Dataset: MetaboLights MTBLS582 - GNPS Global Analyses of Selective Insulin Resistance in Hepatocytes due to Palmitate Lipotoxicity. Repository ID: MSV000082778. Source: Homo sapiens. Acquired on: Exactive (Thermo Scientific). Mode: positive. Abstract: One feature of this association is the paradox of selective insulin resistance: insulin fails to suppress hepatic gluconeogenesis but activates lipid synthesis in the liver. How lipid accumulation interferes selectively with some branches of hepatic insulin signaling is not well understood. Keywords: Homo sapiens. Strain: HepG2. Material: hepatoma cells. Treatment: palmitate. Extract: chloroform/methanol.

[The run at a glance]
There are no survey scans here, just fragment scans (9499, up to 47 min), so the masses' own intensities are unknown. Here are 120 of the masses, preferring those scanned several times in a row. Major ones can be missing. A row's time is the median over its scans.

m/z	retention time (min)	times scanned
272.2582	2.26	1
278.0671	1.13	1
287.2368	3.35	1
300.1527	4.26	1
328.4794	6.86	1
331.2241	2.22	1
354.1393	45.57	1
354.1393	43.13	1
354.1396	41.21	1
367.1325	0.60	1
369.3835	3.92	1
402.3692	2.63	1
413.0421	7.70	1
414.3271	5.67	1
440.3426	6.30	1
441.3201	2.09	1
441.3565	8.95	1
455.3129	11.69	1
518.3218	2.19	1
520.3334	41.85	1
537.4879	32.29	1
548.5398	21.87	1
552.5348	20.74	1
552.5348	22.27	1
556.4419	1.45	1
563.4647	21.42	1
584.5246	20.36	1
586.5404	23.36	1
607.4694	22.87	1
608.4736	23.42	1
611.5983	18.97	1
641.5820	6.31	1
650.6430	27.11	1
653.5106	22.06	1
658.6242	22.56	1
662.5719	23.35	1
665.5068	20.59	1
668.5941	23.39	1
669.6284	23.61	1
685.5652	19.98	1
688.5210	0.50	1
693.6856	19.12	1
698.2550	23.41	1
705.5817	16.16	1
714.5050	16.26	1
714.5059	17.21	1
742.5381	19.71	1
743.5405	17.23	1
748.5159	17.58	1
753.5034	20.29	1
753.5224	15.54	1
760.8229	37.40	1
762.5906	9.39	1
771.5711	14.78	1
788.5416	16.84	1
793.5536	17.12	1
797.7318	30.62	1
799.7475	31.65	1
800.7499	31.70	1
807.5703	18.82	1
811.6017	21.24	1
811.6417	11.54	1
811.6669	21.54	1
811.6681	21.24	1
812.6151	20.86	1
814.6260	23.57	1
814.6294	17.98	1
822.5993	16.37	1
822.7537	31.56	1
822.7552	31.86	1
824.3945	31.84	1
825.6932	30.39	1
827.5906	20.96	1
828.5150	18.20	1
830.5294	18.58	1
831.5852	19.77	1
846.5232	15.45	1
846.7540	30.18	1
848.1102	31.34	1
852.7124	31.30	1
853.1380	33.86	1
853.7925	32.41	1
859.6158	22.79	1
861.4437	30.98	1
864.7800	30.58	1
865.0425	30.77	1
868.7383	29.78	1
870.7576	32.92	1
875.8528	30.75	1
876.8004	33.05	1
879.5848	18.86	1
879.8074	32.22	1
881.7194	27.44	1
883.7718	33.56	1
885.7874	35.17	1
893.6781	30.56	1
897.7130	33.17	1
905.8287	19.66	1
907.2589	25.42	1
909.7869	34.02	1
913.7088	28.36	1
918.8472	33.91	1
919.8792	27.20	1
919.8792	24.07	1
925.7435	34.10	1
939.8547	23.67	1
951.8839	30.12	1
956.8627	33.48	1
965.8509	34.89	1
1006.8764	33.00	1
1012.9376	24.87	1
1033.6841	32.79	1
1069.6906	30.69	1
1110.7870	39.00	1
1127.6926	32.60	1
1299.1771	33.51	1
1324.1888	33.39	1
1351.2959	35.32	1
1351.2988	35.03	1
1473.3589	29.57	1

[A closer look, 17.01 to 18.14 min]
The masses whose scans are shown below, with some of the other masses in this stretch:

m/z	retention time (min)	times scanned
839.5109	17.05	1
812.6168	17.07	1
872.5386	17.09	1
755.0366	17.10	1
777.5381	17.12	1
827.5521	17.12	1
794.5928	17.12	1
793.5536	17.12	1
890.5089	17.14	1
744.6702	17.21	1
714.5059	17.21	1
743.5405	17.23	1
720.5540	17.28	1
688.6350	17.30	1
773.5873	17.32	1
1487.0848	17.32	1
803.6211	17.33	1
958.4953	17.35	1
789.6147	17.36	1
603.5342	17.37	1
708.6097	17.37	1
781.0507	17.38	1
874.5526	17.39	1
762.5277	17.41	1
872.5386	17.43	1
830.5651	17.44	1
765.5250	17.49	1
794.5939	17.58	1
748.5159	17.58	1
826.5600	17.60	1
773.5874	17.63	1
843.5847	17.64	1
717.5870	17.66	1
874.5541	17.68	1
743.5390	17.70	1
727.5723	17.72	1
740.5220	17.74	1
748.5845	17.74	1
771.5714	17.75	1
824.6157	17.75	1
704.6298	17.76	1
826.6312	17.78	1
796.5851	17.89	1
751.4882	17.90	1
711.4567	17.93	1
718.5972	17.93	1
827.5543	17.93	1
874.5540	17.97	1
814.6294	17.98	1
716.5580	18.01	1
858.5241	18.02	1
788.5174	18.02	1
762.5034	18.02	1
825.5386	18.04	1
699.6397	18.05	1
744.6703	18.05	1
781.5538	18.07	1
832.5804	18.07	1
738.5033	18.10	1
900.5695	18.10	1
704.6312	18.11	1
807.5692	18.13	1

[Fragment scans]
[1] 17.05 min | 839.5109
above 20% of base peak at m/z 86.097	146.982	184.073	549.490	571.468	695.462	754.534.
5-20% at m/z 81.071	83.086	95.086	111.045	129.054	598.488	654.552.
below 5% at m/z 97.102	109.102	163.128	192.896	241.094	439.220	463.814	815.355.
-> Small ions: 111.045 C6H7O2+, 95.086 C7H11+, 86.097 C5H12N+, 83.086 C6H11+, 81.071 C6H9+. No confident formula. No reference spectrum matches.

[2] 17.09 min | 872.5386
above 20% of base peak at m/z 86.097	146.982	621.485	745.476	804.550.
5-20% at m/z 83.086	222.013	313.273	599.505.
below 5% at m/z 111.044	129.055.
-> Small ions: 86.097 C5H12N+, 83.086 C6H11+. Commonly read as 86.097 (leucine or isoleucine immonium), though other structures fit. No confident formula. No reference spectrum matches.

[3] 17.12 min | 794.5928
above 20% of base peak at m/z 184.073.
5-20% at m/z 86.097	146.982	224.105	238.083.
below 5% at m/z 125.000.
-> Likely formula C42H84NO10P ([M+H]+, ion C42H85NO10P+). Likely class: Glycerophospholipids.
Fragment ions: m/z 86.097 C5H12N+; m/z 125.000 C2H6O4P+; m/z 184.073 C5H15NO4P+; m/z 224.105 C8H19NO4P+; m/z 238.083 C12H14O5+•

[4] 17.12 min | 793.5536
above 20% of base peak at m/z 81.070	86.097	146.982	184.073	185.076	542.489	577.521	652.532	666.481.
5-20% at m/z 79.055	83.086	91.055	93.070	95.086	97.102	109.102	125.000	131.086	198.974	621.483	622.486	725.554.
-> Small ions: 131.086 C10H11+, 109.102 C8H13+, 97.102 C7H13+, 95.086 C7H11+, 93.070 C7H9+, 91.055 C7H7+, 86.097 C5H12N+, 83.086 C6H11+, 81.070 C6H9+, 79.055 C6H7+. No confident formula. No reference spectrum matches.

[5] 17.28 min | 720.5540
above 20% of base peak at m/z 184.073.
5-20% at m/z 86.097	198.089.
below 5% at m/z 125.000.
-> Lipid: PC 31:0 (C39H78NO8P, [M+H]+).
Fragment ions: m/z 86.097 C5H12N+; m/z 125.000 C2H6O4P+; m/z 184.073 C5H15NO4P+; m/z 198.089 C6H17NO4P+

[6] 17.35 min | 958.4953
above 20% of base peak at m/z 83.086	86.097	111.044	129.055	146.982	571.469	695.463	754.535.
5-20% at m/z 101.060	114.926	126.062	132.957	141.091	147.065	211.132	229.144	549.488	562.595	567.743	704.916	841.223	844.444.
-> Small ions: 129.055 C6H9O3+, 111.044 C6H7O2+, 101.060 C5H9O2+, 86.097 C5H12N+, 83.086 C6H11+. Commonly read as 86.097 (leucine or isoleucine immonium), though other structures fit. No confident formula. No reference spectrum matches.

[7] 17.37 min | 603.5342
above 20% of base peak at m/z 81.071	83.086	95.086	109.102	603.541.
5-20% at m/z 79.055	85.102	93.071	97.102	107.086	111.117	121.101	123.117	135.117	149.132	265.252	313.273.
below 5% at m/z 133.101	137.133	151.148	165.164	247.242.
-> Level 4: C39H71O4+.
Fragment ions: m/z 79.055 C6H7+; m/z 81.071 C6H9+; m/z 83.086 C6H11+; m/z 85.102 C6H13+; m/z 93.071 C7H9+; m/z 95.086 C7H11+; m/z 97.102 C7H13+; m/z 107.086 C8H11+; m/z 109.102 C8H13+; m/z 111.117 C8H15+; m/z 121.101 C9H13+; m/z 123.117 C9H15+; m/z 133.101 C10H13+; m/z 135.117 C10H15+; m/z 137.133 C10H17+; m/z 149.132 C11H17+; m/z 165.164 C12H21+; m/z 247.242 C18H31+; m/z 603.541 C39H71O4+ precursor

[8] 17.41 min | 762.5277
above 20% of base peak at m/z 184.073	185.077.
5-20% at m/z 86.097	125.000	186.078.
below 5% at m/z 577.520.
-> Likely formula C40H76NO10P ([M+H]+, ion C40H77NO10P+). Likely class: Glycerophospholipids.
Fragment ions: m/z 86.097 C5H12N+; m/z 125.000 C2H6O4P+; m/z 184.073 C5H15NO4P+

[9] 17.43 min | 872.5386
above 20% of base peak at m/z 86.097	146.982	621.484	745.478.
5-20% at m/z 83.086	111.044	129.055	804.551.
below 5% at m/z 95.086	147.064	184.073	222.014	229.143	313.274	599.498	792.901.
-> Small ions: 129.055 C6H9O3+, 111.044 C6H7O2+, 86.097 C5H12N+, 83.086 C6H11+. No confident formula. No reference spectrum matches.

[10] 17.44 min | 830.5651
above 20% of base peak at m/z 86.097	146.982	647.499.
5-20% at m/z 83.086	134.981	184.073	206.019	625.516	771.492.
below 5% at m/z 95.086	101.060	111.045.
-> Likely formula C46H82NO8P ([M+Na]+, ion C46H82NNaO8P+).
Fragment ions: m/z 83.086 C6H11+; m/z 86.097 C5H12N+; m/z 95.086 C7H11+; m/z 146.982 C2H5NaO4P+; m/z 206.019 C4H10NNaO5P+

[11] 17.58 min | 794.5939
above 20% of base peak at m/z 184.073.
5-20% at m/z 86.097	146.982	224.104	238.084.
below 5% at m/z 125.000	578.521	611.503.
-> Likely formula C42H84NO10P ([M+H]+, ion C42H85NO10P+).
Fragment ions: m/z 86.097 C5H12N+; m/z 125.000 C2H6O4P+; m/z 184.073 C5H15NO4P+; m/z 238.084 C12H14O5+•

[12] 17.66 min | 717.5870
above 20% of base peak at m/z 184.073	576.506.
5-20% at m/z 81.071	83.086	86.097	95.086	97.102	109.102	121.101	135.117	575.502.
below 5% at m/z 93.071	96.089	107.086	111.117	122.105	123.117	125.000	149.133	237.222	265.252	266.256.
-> Lipid: SM 35:1;O2 (C40H81N2O6P, [M+H]+).
Fragment ions: m/z 81.071 C6H9+; m/z 83.086 C6H11+; m/z 86.097 C5H12N+; m/z 93.071 C7H9+; m/z 95.086 C7H11+; m/z 97.102 C7H13+; m/z 109.102 C8H13+; m/z 111.117 C8H15+; m/z 121.101 C9H13+; m/z 123.117 C9H15+; m/z 125.000 C2H6O4P+; m/z 135.117 C10H15+; m/z 149.133 C11H17+; m/z 184.073 C5H15NO4P+; m/z 237.222 C16H29O+

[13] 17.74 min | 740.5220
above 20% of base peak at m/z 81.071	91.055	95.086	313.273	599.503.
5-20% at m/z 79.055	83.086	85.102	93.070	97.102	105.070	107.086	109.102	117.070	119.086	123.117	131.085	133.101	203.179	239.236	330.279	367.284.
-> phosphatidylethanolamine; PE 36:4; C41H74NO8P; [M+H]+.
Fragment ions: m/z 79.055 C6H7+; m/z 81.071 C6H9+; m/z 83.086 C6H11+; m/z 85.102 C6H13+; m/z 91.055 C7H7+; m/z 93.070 C7H9+; m/z 95.086 C7H11+; m/z 97.102 C7H13+; m/z 105.070 C8H9+; m/z 107.086 C8H11+; m/z 109.102 C8H13+; m/z 117.070 C9H9+; m/z 119.086 C9H11+; m/z 123.117 C9H15+; m/z 131.085 C10H11+; m/z 133.101 C10H13+

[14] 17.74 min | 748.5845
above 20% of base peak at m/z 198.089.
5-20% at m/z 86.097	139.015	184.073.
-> Ion formula C41H83NO8P+; adduct and structure open. Likely class: Glycerophospholipids.
Fragment ions: m/z 86.097 C5H12N+; m/z 139.015 C3H8O4P+; m/z 184.073 C5H15NO4P+; m/z 198.089 C6H17NO4P+

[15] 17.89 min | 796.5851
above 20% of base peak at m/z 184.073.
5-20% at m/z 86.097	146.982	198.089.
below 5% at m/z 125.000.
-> Best ion formula, uncertain: C45H83NO8P+.
Fragment ions: m/z 86.097 C5H12N+; m/z 125.000 C2H6O4P+; m/z 184.073 C5H15NO4P+; m/z 198.089 C10H14O4+•

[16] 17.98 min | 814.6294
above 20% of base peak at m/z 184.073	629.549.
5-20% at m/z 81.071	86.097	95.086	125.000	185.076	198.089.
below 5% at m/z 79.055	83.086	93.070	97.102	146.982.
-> Likely formula C46H88NO8P ([M+H]+, ion C46H89NO8P+).
Fragment ions: m/z 81.071 C6H9+; m/z 86.097 C5H12N+; m/z 93.070 C7H9+; m/z 95.086 C7H11+; m/z 125.000 C2H6O4P+; m/z 184.073 C5H15NO4P+; m/z 198.089 C6H17NO4P+

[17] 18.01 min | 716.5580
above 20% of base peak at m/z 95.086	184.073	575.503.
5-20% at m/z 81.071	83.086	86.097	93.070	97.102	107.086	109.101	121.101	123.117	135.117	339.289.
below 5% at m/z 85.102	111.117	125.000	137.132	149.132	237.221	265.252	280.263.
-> Level 3: PC O-32:2 | C40H78NO7P | [M+H]+.
Fragment ions: m/z 81.071 C6H9+; m/z 83.086 C6H11+; m/z 86.097 C5H12N+; m/z 93.070 C7H9+; m/z 95.086 C7H11+; m/z 97.102 C7H13+; m/z 107.086 C8H11+; m/z 109.101 C8H13+; m/z 121.101 C9H13+; m/z 123.117 C9H15+; m/z 135.117 C10H15+; m/z 149.132 C11H17+; m/z 184.073 C5H15NO4P+

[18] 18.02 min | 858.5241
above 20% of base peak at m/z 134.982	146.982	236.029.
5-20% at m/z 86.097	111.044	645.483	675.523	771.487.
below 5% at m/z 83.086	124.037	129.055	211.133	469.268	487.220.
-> Small ions: 111.044 C6H7O2+, 86.097 C5H12N+. No confident formula. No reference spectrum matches.

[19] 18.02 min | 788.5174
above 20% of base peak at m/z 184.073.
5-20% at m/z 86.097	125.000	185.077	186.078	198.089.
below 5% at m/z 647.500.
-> Best ion formula, uncertain: C43H76NNaO8P+. Another ion of the same compound would help confirm this.
Fragment ions: m/z 86.097 C5H12N+; m/z 198.089 C11H13NNaO+

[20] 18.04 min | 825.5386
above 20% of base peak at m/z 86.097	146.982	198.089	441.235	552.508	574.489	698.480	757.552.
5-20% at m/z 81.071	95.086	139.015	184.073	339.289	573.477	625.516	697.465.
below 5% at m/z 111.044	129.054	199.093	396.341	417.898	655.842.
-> Best ion formula, uncertain: C44H78N2O10P+.
Fragment ions: m/z 81.071 C6H9+; m/z 86.097 C5H12N+; m/z 95.086 C7H11+; m/z 111.044 C6H7O2+; m/z 129.054 C6H9O3+; m/z 139.015 C3H8O4P+; m/z 198.089 C6H17NO4P+; m/z 573.477 C32H66N2O4P+; m/z 625.516 C36H69N2O6+; m/z 698.480 C38H69NO8P+

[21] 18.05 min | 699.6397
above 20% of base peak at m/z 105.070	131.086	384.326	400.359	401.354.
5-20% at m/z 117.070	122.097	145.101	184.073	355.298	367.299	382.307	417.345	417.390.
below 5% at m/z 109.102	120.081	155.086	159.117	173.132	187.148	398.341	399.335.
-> Small ions: 145.101 C11H13+, 131.086 C10H11+, 122.097 C8H12N+, 117.070 C9H9+, 105.070 C8H9+. No confident formula. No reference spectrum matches.

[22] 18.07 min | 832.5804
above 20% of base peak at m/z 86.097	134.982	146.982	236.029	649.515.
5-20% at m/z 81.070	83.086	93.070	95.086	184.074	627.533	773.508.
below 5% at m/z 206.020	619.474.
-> Likely formula C46H84NO8P ([M+Na]+, ion C46H84NNaO8P+). Likely class: Glycerophospholipids.
Fragment ions: m/z 81.070 C6H9+; m/z 83.086 C6H11+; m/z 86.097 C5H12N+; m/z 93.070 C7H9+; m/z 95.086 C7H11+; m/z 134.982 CH5NaO4P+; m/z 146.982 C2H5NaO4P+; m/z 236.029 C5H12NNaO6P+; m/z 627.533 C39H72NaO4+

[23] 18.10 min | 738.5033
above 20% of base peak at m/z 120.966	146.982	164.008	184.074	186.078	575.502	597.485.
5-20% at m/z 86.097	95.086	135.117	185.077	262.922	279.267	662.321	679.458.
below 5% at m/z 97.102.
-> Best ion formula, uncertain: C39H74NNaO8P+.
Fragment ions: m/z 86.097 C5H12N+; m/z 95.086 C7H11+; m/z 97.102 C7H13+; m/z 135.117 C10H15+; m/z 146.982 C2H5NaO4P+; m/z 164.008 C2H8NNaO4P+; m/z 186.078 C8H12NO4+; m/z 279.267 C17H36NaO+; m/z 575.502 C35H68NaO4+

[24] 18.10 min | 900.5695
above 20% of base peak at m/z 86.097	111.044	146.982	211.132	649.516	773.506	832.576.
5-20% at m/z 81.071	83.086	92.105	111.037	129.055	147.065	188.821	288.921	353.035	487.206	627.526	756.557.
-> Small ions: 129.055 C6H9O3+, 111.044 C6H7O2+, 86.097 C5H12N+, 83.086 C6H11+, 81.071 C6H9+. Commonly read as 86.097 (leucine or isoleucine immonium), though other structures fit. No confident formula. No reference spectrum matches.

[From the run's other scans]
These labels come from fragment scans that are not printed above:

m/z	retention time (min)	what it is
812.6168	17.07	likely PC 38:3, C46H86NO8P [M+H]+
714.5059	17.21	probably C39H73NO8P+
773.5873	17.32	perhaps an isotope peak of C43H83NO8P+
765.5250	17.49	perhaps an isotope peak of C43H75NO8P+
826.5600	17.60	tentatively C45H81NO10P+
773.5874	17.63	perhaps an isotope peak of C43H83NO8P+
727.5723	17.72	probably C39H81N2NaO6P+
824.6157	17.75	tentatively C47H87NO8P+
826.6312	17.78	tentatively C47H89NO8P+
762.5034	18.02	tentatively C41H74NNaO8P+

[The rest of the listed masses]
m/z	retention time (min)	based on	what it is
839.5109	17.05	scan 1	no label
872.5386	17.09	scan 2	no label
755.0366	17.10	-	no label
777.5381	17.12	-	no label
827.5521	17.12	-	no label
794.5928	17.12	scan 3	probably C42H84NO10P [M+H]+
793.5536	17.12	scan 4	no label
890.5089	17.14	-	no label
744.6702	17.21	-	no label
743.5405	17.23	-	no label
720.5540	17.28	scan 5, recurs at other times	PC 31:0, C39H78NO8P [M+H]+ (perhaps background, or a peak's tail)
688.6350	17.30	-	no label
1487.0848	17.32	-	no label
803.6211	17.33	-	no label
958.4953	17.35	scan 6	no label
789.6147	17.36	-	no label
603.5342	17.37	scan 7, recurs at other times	C39H71O4+ (perhaps background, or a peak's tail)
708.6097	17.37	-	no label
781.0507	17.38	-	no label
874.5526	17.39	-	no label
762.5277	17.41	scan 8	probably C40H76NO10P [M+H]+
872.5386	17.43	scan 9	no label
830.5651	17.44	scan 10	probably C46H82NO8P [M+Na]+
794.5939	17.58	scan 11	probably C42H84NO10P [M+H]+
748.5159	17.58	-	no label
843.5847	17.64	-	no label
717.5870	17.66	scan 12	SM 35:1;O2, C40H81N2O6P [M+H]+
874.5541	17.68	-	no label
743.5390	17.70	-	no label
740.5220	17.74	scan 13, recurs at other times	PE 36:4, C41H74NO8P [M+H]+ (perhaps background, or a peak's tail)
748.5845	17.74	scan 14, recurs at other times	C41H83NO8P+ (perhaps background, or a peak's tail)
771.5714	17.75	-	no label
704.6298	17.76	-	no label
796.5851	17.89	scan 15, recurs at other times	tentatively C45H83NO8P+ (perhaps background, or a peak's tail)
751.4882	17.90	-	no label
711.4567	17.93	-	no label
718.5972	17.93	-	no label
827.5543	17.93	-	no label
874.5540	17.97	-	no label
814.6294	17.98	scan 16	probably C46H88NO8P [M+H]+
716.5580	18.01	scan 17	PC O-32:2, C40H78NO7P [M+H]+
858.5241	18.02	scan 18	no label
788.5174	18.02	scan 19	tentatively C43H76NNaO8P+
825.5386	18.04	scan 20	tentatively C44H78N2O10P+
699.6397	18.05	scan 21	no label
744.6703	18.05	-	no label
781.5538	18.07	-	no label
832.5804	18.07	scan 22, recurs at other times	probably C46H84NO8P [M+Na]+ (perhaps background, or a peak's tail)
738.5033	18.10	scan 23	tentatively C39H74NNaO8P+
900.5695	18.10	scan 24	no label
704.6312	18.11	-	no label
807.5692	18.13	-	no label